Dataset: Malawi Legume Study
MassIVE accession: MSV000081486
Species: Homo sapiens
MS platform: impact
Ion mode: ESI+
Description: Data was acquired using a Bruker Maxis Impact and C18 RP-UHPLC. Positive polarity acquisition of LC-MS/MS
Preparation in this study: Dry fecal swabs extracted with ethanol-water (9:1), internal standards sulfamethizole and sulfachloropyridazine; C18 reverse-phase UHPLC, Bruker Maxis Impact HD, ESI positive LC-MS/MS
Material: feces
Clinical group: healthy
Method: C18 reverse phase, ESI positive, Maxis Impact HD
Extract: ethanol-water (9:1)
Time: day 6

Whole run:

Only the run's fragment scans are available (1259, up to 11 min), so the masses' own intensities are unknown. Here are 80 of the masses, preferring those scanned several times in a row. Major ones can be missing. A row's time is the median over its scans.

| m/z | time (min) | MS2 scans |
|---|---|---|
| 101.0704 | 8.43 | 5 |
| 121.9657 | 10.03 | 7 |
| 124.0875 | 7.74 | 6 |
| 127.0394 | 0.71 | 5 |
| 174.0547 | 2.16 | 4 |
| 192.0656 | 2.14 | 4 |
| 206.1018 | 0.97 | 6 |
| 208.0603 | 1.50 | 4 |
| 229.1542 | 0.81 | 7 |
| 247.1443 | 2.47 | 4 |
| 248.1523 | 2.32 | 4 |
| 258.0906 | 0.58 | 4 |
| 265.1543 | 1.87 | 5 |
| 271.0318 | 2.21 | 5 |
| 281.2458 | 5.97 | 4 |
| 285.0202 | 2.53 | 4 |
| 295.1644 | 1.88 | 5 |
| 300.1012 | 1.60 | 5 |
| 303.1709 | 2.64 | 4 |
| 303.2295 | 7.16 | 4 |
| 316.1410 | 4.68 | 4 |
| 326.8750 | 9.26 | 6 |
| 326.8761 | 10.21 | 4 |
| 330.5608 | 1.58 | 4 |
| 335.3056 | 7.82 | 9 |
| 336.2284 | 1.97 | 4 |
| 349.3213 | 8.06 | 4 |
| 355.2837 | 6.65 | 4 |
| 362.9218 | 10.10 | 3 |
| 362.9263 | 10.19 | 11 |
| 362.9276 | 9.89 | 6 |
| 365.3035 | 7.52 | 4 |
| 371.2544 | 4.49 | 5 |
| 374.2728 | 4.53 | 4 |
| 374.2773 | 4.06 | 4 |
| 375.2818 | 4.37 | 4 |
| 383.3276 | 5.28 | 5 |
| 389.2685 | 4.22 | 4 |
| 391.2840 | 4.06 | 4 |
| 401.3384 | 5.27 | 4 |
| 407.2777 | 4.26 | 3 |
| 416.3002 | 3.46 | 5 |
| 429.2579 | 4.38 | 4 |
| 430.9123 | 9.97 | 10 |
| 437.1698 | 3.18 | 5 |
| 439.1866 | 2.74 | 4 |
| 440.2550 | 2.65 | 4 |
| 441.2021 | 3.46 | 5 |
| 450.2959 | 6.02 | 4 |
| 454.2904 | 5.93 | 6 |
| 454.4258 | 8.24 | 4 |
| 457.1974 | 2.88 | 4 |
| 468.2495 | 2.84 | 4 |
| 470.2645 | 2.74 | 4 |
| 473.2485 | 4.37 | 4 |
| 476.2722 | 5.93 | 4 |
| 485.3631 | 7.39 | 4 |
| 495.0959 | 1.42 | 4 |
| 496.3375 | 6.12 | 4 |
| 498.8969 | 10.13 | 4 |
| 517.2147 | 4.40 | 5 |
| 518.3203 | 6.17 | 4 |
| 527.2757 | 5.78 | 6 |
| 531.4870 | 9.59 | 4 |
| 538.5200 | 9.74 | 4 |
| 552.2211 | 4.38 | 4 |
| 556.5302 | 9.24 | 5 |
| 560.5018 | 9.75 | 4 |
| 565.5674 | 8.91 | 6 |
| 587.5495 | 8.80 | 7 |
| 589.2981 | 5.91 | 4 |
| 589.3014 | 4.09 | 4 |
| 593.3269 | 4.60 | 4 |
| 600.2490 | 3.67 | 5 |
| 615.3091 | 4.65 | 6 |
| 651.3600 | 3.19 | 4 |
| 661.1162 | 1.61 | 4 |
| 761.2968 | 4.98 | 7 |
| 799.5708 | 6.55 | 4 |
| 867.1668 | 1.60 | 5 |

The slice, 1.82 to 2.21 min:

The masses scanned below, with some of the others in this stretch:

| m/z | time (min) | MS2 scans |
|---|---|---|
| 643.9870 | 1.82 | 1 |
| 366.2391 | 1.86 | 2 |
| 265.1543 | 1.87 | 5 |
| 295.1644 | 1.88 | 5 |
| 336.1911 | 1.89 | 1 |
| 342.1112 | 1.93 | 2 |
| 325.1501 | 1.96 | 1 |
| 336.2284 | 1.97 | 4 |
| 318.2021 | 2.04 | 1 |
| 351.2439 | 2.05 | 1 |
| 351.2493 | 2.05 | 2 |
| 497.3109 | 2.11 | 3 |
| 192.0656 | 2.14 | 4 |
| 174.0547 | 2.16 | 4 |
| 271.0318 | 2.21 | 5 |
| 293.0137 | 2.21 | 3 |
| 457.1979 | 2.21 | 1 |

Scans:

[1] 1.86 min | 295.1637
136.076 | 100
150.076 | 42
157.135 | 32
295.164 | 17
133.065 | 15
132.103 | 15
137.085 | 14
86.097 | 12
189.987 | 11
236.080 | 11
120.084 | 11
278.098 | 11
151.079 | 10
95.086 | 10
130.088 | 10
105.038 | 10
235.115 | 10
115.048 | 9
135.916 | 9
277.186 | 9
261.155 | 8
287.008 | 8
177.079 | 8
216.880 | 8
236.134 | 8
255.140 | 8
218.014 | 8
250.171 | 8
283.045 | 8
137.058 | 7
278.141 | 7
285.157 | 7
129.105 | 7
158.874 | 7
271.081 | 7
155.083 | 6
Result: Best ion formula, uncertain: C15H23N2O4+. Confidence 0.57. Likely class: Carboxylic acids and derivatives.
Peak assignments: m/z 295.164 precursor; m/z 157.135 C8H17N2O+ (loss of C7H6O3); m/z 150.076 C5H12NO4+ (loss of C10H11N); m/z 136.076 C8H10NO+ (loss of C7H13NO3); m/z 133.065 C9H9O+ (loss of C6H14N2O3); m/z 132.103 C6H14NO2+ (loss of C9H9NO2); m/z 95.086 C7H11+; m/z 86.097 C5H12N+

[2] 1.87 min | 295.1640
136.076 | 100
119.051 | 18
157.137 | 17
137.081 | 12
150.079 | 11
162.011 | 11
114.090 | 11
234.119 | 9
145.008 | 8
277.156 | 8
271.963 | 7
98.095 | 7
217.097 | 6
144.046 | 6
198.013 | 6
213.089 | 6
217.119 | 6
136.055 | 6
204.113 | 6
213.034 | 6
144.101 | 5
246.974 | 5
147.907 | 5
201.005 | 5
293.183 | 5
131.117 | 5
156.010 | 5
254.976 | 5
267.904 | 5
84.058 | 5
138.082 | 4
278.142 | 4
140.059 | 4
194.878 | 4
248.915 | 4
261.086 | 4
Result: C15H23N2O4+; most likely C15H22N2O4 as [M+H]+. No structure assigned. Confidence 0.84. Likely class: Carboxylic acids and derivatives.
Peak assignments: m/z 277.156 C15H21N2O3+ (loss of H2O); m/z 217.119 C9H17N2O4+ (loss of C6H6); m/z 217.097 C12H13N2O2+; m/z 144.101 C7H14NO2+ (loss of C8H9NO2); m/z 144.046 C9H6NO+; m/z 136.076 C8H10NO+ (loss of C7H13NO3); m/z 131.117 C6H15N2O+ (loss of C9H8O3); m/z 98.095 C6H12N+ (loss of C9H11NO4)

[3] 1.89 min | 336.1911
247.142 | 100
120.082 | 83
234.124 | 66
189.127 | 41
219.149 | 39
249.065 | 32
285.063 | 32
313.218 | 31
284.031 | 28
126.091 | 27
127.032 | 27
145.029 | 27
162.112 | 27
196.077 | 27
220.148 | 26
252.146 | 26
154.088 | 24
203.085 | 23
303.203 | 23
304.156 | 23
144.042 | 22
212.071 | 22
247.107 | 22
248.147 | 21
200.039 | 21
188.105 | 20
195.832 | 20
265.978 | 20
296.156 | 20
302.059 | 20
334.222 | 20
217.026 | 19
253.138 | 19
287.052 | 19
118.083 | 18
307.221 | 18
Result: C17H26N3O4+; most likely C17H25N3O4 as [M+H]+. No structure assigned. This scan alone may not settle the call. Confidence 0.71.
Peak assignments: m/z 247.142 C14H19N2O2+ (loss of C3H7NO2); m/z 247.107 C13H15N2O3+ (loss of C4H11NO); m/z 234.124 C12H16N3O2+ (loss of C5H10O2); m/z 219.149 C13H19N2O+ (loss of C4H7NO3); m/z 203.085 C16H11+; m/z 189.127 C13H17O+ (loss of C4H9N3O3); m/z 162.112 C7H16NO3+ (loss of C10H10N2O); m/z 154.088 C8H12NO2+ (loss of C9H14N2O2); m/z 145.029 C9H5O2+ (loss of C8H21N3O2); m/z 126.091 C7H12NO+; m/z 120.082 C8H10N+
Candidates for C17H25N3O4 [M+H]+, with the chance of each: Phe-Val-Ala, CC(NC(=O)C(NC(=O)C(N)Cc1ccccc1)C(C)C)C(=O)O, p=0.12; none of these, p=0.88

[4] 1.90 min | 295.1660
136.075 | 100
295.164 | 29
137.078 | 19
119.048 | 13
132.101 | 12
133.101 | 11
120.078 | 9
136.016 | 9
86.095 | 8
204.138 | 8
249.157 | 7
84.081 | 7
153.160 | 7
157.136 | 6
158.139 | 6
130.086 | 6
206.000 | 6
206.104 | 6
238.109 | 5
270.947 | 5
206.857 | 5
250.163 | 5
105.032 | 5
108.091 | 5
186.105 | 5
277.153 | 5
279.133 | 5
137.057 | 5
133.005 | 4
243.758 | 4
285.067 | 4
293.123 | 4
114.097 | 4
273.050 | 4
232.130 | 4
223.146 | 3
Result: [M+H]+ of C15H22N2O4; probably H-Tyr-Leu-OH, CC(C)CC(NC(=O)C(N)Cc1ccc(O)cc1)C(=O)O or a near isomer. Confidence 0.82. Likely class: Carboxylic acids and derivatives.
Peak assignments: m/z 295.164 precursor; m/z 279.133 C14H19N2O4+ (loss of CH4); m/z 277.153 C15H21N2O3+ (loss of H2O); m/z 238.109 C12H16NO4+ (loss of C3H7N); m/z 204.138 C13H18NO+ (loss of C2H5NO3); m/z 137.057 C3H9N2O4+ (loss of C12H14); m/z 136.075 C8H10NO+ (loss of C7H13NO3); m/z 133.101 C10H13+ (loss of C5H10N2O4); m/z 130.086 C6H12NO2+ (loss of C9H11NO2); m/z 105.032 C7H5O+ (loss of C8H18N2O3); m/z 86.095 C5H12N+; m/z 84.081 C5H10N+
Candidates for C15H22N2O4 [M+H]+, with the chance of each: H-Tyr-Leu-OH, CC(C)CC(NC(=O)C(N)Cc1ccc(O)cc1)C(=O)O, p=0.15; H-Tyr-Ile-OH, CCC(C)C(NC(=O)C(N)Cc1ccc(O)cc1)C(=O)O, p=0.12; none of these, p=0.73

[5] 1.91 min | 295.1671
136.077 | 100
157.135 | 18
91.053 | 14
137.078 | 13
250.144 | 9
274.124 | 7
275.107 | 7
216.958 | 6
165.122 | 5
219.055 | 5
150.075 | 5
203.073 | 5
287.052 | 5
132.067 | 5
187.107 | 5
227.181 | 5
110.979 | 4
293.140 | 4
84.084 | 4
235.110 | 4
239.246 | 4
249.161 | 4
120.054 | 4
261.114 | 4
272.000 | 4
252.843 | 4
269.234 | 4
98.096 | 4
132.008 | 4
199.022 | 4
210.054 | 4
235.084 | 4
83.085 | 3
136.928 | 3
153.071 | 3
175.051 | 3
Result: [M+H]+ of C15H22N2O4; a weak lead is H-Tyr-Leu-OH, CC(C)CC(NC(=O)C(N)Cc1ccc(O)cc1)C(=O)O or something close to it. Confidence 0.58. Likely class: Carboxylic acids and derivatives.
Peak assignments: m/z 250.144 C14H20NO3+ (loss of CH3NO); m/z 249.161 C14H21N2O2+ (loss of CH2O2); m/z 187.107 C8H15N2O3+ (loss of C7H8O); m/z 165.122 C6H17N2O3+ (loss of C9H6O); m/z 157.135 C8H17N2O+ (loss of C7H6O3); m/z 136.077 C8H10NO+ (loss of C7H13NO3); m/z 132.067 C5H10NO3+ (loss of C10H13NO)

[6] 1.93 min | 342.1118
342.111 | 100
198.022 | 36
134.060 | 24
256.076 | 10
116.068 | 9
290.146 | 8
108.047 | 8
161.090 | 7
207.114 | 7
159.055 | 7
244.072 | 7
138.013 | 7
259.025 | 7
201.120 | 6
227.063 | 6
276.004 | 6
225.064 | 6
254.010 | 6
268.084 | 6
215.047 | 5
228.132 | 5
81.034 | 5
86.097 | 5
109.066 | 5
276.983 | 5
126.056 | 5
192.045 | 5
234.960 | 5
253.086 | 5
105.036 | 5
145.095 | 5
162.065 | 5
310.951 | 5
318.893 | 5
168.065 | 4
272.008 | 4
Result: Best ion formula, uncertain: C14H20N3O5S+. Confidence 0.57.
Peak assignments: m/z 342.111 precursor; m/z 256.076 C10H14N3O3S+ (loss of C4H6O2); m/z 253.086 C8H17N2O5S+ (loss of C6H3N); m/z 244.072 C12H10N3O3+; m/z 227.063 C13H11N2S+; m/z 225.064 C13H9N2O2+; m/z 215.047 C8H11N2O3S+ (loss of C6H9NO2); m/z 207.114 C11H15N2O2+ (loss of C3H5NO3S); m/z 198.022 C8H8NO3S+ (loss of C6H12N2O2); m/z 168.065 C8H10NO3+ (loss of C6H10N2O2S); m/z 162.065 C8H8N3O+ (loss of C6H12O4S); m/z 159.055 C9H7N2O+ (loss of C5H13NO4S); m/z 138.013 C5H4N3S+; m/z 134.060 C8H8NO+; m/z 126.056 C6H8NO2+; m/z 109.066 C7H9O+; m/z 108.047 C3H10NOS+; m/z 86.097 C5H12N+; m/z 81.034 C5H5O+
Candidates for C14H19N3O5S [M+H]+, with the chance of each: CCOC(=O)CC(C)=NNS(=O)(=O)c1ccc(NC(C)=O)cc1, p=0.10; CC(=O)Nc1ccc(S(=O)(=O)NCC2CN(C)C(=O)CO2)cc1, p=0.05; none of these, p=0.85

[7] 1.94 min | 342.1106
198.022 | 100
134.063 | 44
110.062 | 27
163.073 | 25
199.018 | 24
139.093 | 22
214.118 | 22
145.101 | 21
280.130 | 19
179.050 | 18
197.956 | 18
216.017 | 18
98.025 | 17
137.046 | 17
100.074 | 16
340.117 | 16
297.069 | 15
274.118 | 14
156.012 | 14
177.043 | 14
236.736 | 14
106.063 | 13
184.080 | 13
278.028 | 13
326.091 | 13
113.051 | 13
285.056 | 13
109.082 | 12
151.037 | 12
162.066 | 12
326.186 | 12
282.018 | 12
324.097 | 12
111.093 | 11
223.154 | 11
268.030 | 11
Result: By mass alone: 111.093 C6H11N2+, 98.025 C4H4NO2+.

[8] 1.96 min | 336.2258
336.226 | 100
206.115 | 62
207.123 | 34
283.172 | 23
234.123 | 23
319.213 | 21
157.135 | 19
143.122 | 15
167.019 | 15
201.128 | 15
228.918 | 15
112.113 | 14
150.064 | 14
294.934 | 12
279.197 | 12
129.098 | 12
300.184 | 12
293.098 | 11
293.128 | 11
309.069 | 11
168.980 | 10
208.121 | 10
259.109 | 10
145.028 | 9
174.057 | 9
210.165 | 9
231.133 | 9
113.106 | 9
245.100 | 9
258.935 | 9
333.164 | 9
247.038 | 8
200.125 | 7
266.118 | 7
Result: Best ion formula, uncertain: C18H30N3O3+. This scan alone may not settle the call. Much of the strong signal is not assigned to this ion.

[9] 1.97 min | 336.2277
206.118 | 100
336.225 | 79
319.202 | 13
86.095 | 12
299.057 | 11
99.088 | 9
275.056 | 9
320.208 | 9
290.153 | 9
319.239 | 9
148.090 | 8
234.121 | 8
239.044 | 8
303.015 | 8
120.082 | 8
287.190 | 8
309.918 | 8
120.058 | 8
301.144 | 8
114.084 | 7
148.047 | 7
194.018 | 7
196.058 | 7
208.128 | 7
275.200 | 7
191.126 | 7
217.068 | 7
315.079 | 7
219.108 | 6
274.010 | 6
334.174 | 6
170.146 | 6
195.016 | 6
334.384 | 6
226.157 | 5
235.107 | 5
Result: Precursor loses NH3 to 319.202. Formula candidates: C18H30N3O3+ 0.74. Top candidate: [M+H]+ of C18H29N3O3. If C18H30N3O3+: assigned product ions: 319.202 C18H27N2O3+, 235.107 C12H15N2O3+, 226.157 C16H20N+, 206.118 C12H16NO2+, 86.095 C5H12N+.

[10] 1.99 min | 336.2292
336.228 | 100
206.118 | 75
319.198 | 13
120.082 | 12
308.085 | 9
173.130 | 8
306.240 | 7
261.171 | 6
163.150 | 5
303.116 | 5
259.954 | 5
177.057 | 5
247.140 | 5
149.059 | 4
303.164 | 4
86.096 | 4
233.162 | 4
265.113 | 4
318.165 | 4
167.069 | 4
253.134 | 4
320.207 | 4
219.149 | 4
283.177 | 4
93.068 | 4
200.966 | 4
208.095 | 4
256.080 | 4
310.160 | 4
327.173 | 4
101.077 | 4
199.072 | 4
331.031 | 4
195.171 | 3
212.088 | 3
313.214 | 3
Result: C18H30N3O3+; most likely C18H29N3O3 as [M+H]+. No structure assigned. This scan alone may not settle the call. Confidence 0.77.
Peak assignments: m/z 336.228 precursor; m/z 219.149 C13H19N2O+ (loss of C5H11NO2); m/z 206.118 C12H16NO2+ (loss of C6H14N2O); m/z 173.130 C8H17N2O2+ (loss of C10H13NO); m/z 149.059 C9H9O2+ (loss of C9H21N3O); m/z 120.082 C8H10N+; m/z 86.096 C5H12N+

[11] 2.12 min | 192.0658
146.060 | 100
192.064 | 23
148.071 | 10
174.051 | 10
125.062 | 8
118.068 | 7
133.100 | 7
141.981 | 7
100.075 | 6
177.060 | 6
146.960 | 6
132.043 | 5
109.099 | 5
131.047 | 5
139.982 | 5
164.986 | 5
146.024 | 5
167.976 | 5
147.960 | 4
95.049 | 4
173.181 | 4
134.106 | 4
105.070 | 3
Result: C10H10NO3+; most likely C10H9NO3 as [M+H]+. No structure assigned. Confidence 0.89.
Peak assignments: m/z 192.064 precursor; m/z 146.060 C9H8NO+ (loss of CH2O2); m/z 132.043 C8H6NO+ (loss of C2H4O2); m/z 95.049 C6H7O+ (loss of C4H3NO2)
Candidates for C10H9NO3 [M+H]+, with the chance of each: (2-oxo-2,3-dihydro-1H-indol-3-yl)acetic acid, O=C(O)CC1C(O)=Nc2ccccc21, p=0.13; 2-oxo-1,2,3,4-tetrahydroquinoline-4-carboxylic acid, O=C(O)C1CC(O)=Nc2ccccc21, p=0.03; none of these, p=0.84

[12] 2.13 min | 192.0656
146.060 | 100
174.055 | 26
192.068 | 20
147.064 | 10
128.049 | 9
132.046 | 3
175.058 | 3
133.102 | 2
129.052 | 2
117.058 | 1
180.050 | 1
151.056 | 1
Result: Likely (2-oxo-2,3-dihydro-1H-indol-3-yl)acetic acid, O=C(O)CC1C(O)=Nc2ccccc21 (C10H9NO3, [M+H]+). Confidence 0.78. Likely class: Indoles and derivatives.
Peak assignments: m/z 192.068 precursor; m/z 174.055 C10H8NO2+ (loss of H2O); m/z 146.060 C9H8NO+ (loss of CH2O2); m/z 128.049 C9H6N+ (loss of CH2O2 + H2O)
Candidates for C10H9NO3 [M+H]+, with the chance of each: (2-oxo-2,3-dihydro-1H-indol-3-yl)acetic acid, O=C(O)CC1C(O)=Nc2ccccc21, p=0.78; 4-hydroxy-1,2-dihydroquinoline-2-carboxylic acid, O=C(O)C1C=C(O)c2ccccc2N1, p=0.03; none of these, p=0.19

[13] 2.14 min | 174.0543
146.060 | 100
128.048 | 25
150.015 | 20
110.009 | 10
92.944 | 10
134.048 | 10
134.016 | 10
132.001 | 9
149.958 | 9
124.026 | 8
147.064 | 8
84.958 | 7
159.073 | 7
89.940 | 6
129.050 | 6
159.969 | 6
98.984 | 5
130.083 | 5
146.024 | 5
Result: Comes out with scan 12, and together they fit one molecule, C10H9NO3, as [M+H]+ there and [M+H-H2O]+ here. The ion is then C10H8NO2+.
Peak assignments: m/z 146.060 C9H8NO+ (loss of CO)
Candidates for C10H7NO2 [M+H]+, with the chance of each: 2-quinolinecarboxylic acid, O=C(O)c1ccc2ccccc2n1, p=0.35; none of these, p=0.65

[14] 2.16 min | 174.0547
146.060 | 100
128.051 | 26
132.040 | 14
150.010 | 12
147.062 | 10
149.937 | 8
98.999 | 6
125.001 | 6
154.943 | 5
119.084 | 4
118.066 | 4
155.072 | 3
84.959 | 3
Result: Appears at about the same time as scan 12, and together they fit one molecule, C10H9NO3, as [M+H]+ there and [M+H-H2O]+ here. So this ion is probably C10H8NO2+.
Peak assignments: m/z 146.060 C9H8NO+ (loss of CO)
Candidates, with the chance of each: (2-oxo-2,3-dihydro-1H-indol-3-yl)acetic acid, O=C(O)CC1C(O)=Nc2ccccc21 as [M+H-H2O]+, p=0.08; N-Phenylmaleimide, O=C1C=CC(=O)N1c1ccccc1 as [M+H]+, p=0.03; none of these, p=0.89

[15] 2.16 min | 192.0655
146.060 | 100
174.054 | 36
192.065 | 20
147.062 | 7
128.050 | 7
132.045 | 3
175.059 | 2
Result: Likely (2-oxo-2,3-dihydro-1H-indol-3-yl)acetic acid, O=C(O)CC1C(O)=Nc2ccccc21 (C10H9NO3, [M+H]+). Confidence 0.78. Likely class: Indoles and derivatives.
Peak assignments: m/z 192.065 precursor; m/z 174.054 C10H8NO2+ (loss of H2O); m/z 146.060 C9H8NO+ (loss of CH2O2); m/z 128.050 C9H6N+ (loss of CH2O2 + H2O)
Candidates for C10H9NO3 [M+H]+, with the chance of each: (2-oxo-2,3-dihydro-1H-indol-3-yl)acetic acid, O=C(O)CC1C(O)=Nc2ccccc21, p=0.78; 4-hydroxy-1,2-dihydroquinoline-2-carboxylic acid, O=C(O)C1C=C(O)c2ccccc2N1, p=0.03; none of these, p=0.19

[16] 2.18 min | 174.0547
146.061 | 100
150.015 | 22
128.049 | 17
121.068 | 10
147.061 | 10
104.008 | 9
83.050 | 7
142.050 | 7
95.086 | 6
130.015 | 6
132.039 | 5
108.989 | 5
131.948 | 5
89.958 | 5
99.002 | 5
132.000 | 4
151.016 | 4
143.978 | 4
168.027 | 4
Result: Appears at about the same time as scan 12, and together they fit one molecule, C10H9NO3, as [M+H]+ there and [M+H-H2O]+ here. That would make the ion C10H8NO2+.
Peak assignments: m/z 146.061 C9H8NO+ (loss of CO); m/z 128.049 C9H6N+ (loss of CH2O2)
Candidates, with the chance of each: (2-oxo-2,3-dihydro-1H-indol-3-yl)acetic acid, O=C(O)CC1C(O)=Nc2ccccc21 as [M+H-H2O]+, p=0.08; N-Phenylmaleimide, O=C1C=CC(=O)N1c1ccccc1 as [M+H]+, p=0.03; none of these, p=0.89

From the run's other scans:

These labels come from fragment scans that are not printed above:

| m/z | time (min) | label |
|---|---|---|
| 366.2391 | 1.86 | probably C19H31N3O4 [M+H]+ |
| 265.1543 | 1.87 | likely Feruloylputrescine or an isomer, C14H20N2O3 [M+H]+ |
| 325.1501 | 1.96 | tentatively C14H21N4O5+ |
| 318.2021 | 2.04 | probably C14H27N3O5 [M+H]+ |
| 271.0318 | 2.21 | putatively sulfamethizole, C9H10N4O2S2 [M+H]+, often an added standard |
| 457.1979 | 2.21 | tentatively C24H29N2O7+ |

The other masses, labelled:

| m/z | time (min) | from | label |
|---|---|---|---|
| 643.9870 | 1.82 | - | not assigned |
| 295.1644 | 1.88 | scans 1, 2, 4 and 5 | likely H-Tyr-Leu-OH or an isomer, C15H22N2O4 [M+H]+ |
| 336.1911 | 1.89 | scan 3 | probably C17H25N3O4 [M+H]+ |
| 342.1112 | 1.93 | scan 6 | tentatively C14H20N3O5S+ |
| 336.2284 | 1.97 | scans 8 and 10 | probably C18H29N3O3 [M+H]+ |
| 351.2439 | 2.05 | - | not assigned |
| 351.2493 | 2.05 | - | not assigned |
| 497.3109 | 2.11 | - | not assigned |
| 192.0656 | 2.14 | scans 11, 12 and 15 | likely (2-oxo-2,3-dihydro-1H-indol-3-yl)acetic acid, C10H9NO3 [M+H]+ |
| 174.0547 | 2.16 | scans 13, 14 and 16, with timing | probably [M+H-H2O]+ of the molecule that gives 192.0656 (likely (2-oxo-2,3-dihydro-1H-indol-3-yl)acetic acid) |
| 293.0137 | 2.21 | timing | probably [M+Na]+ of the molecule that gives 271.0318 (putatively sulfamethizole), often an added standard |

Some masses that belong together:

- At 2.14 min, 2 masses probably come from one molecule, likely (2-oxo-2,3-dihydro-1H-indol-3-yl)acetic acid (C10H9NO3): 192.0656 [M+H]+ and 174.0547 [M+H-H2O]+.
- At 2.21 min, 2 masses probably come from one molecule, putatively sulfamethizole (C9H10N4O2S2), often an added standard: 271.0318 [M+H]+ and 293.0137 [M+Na]+.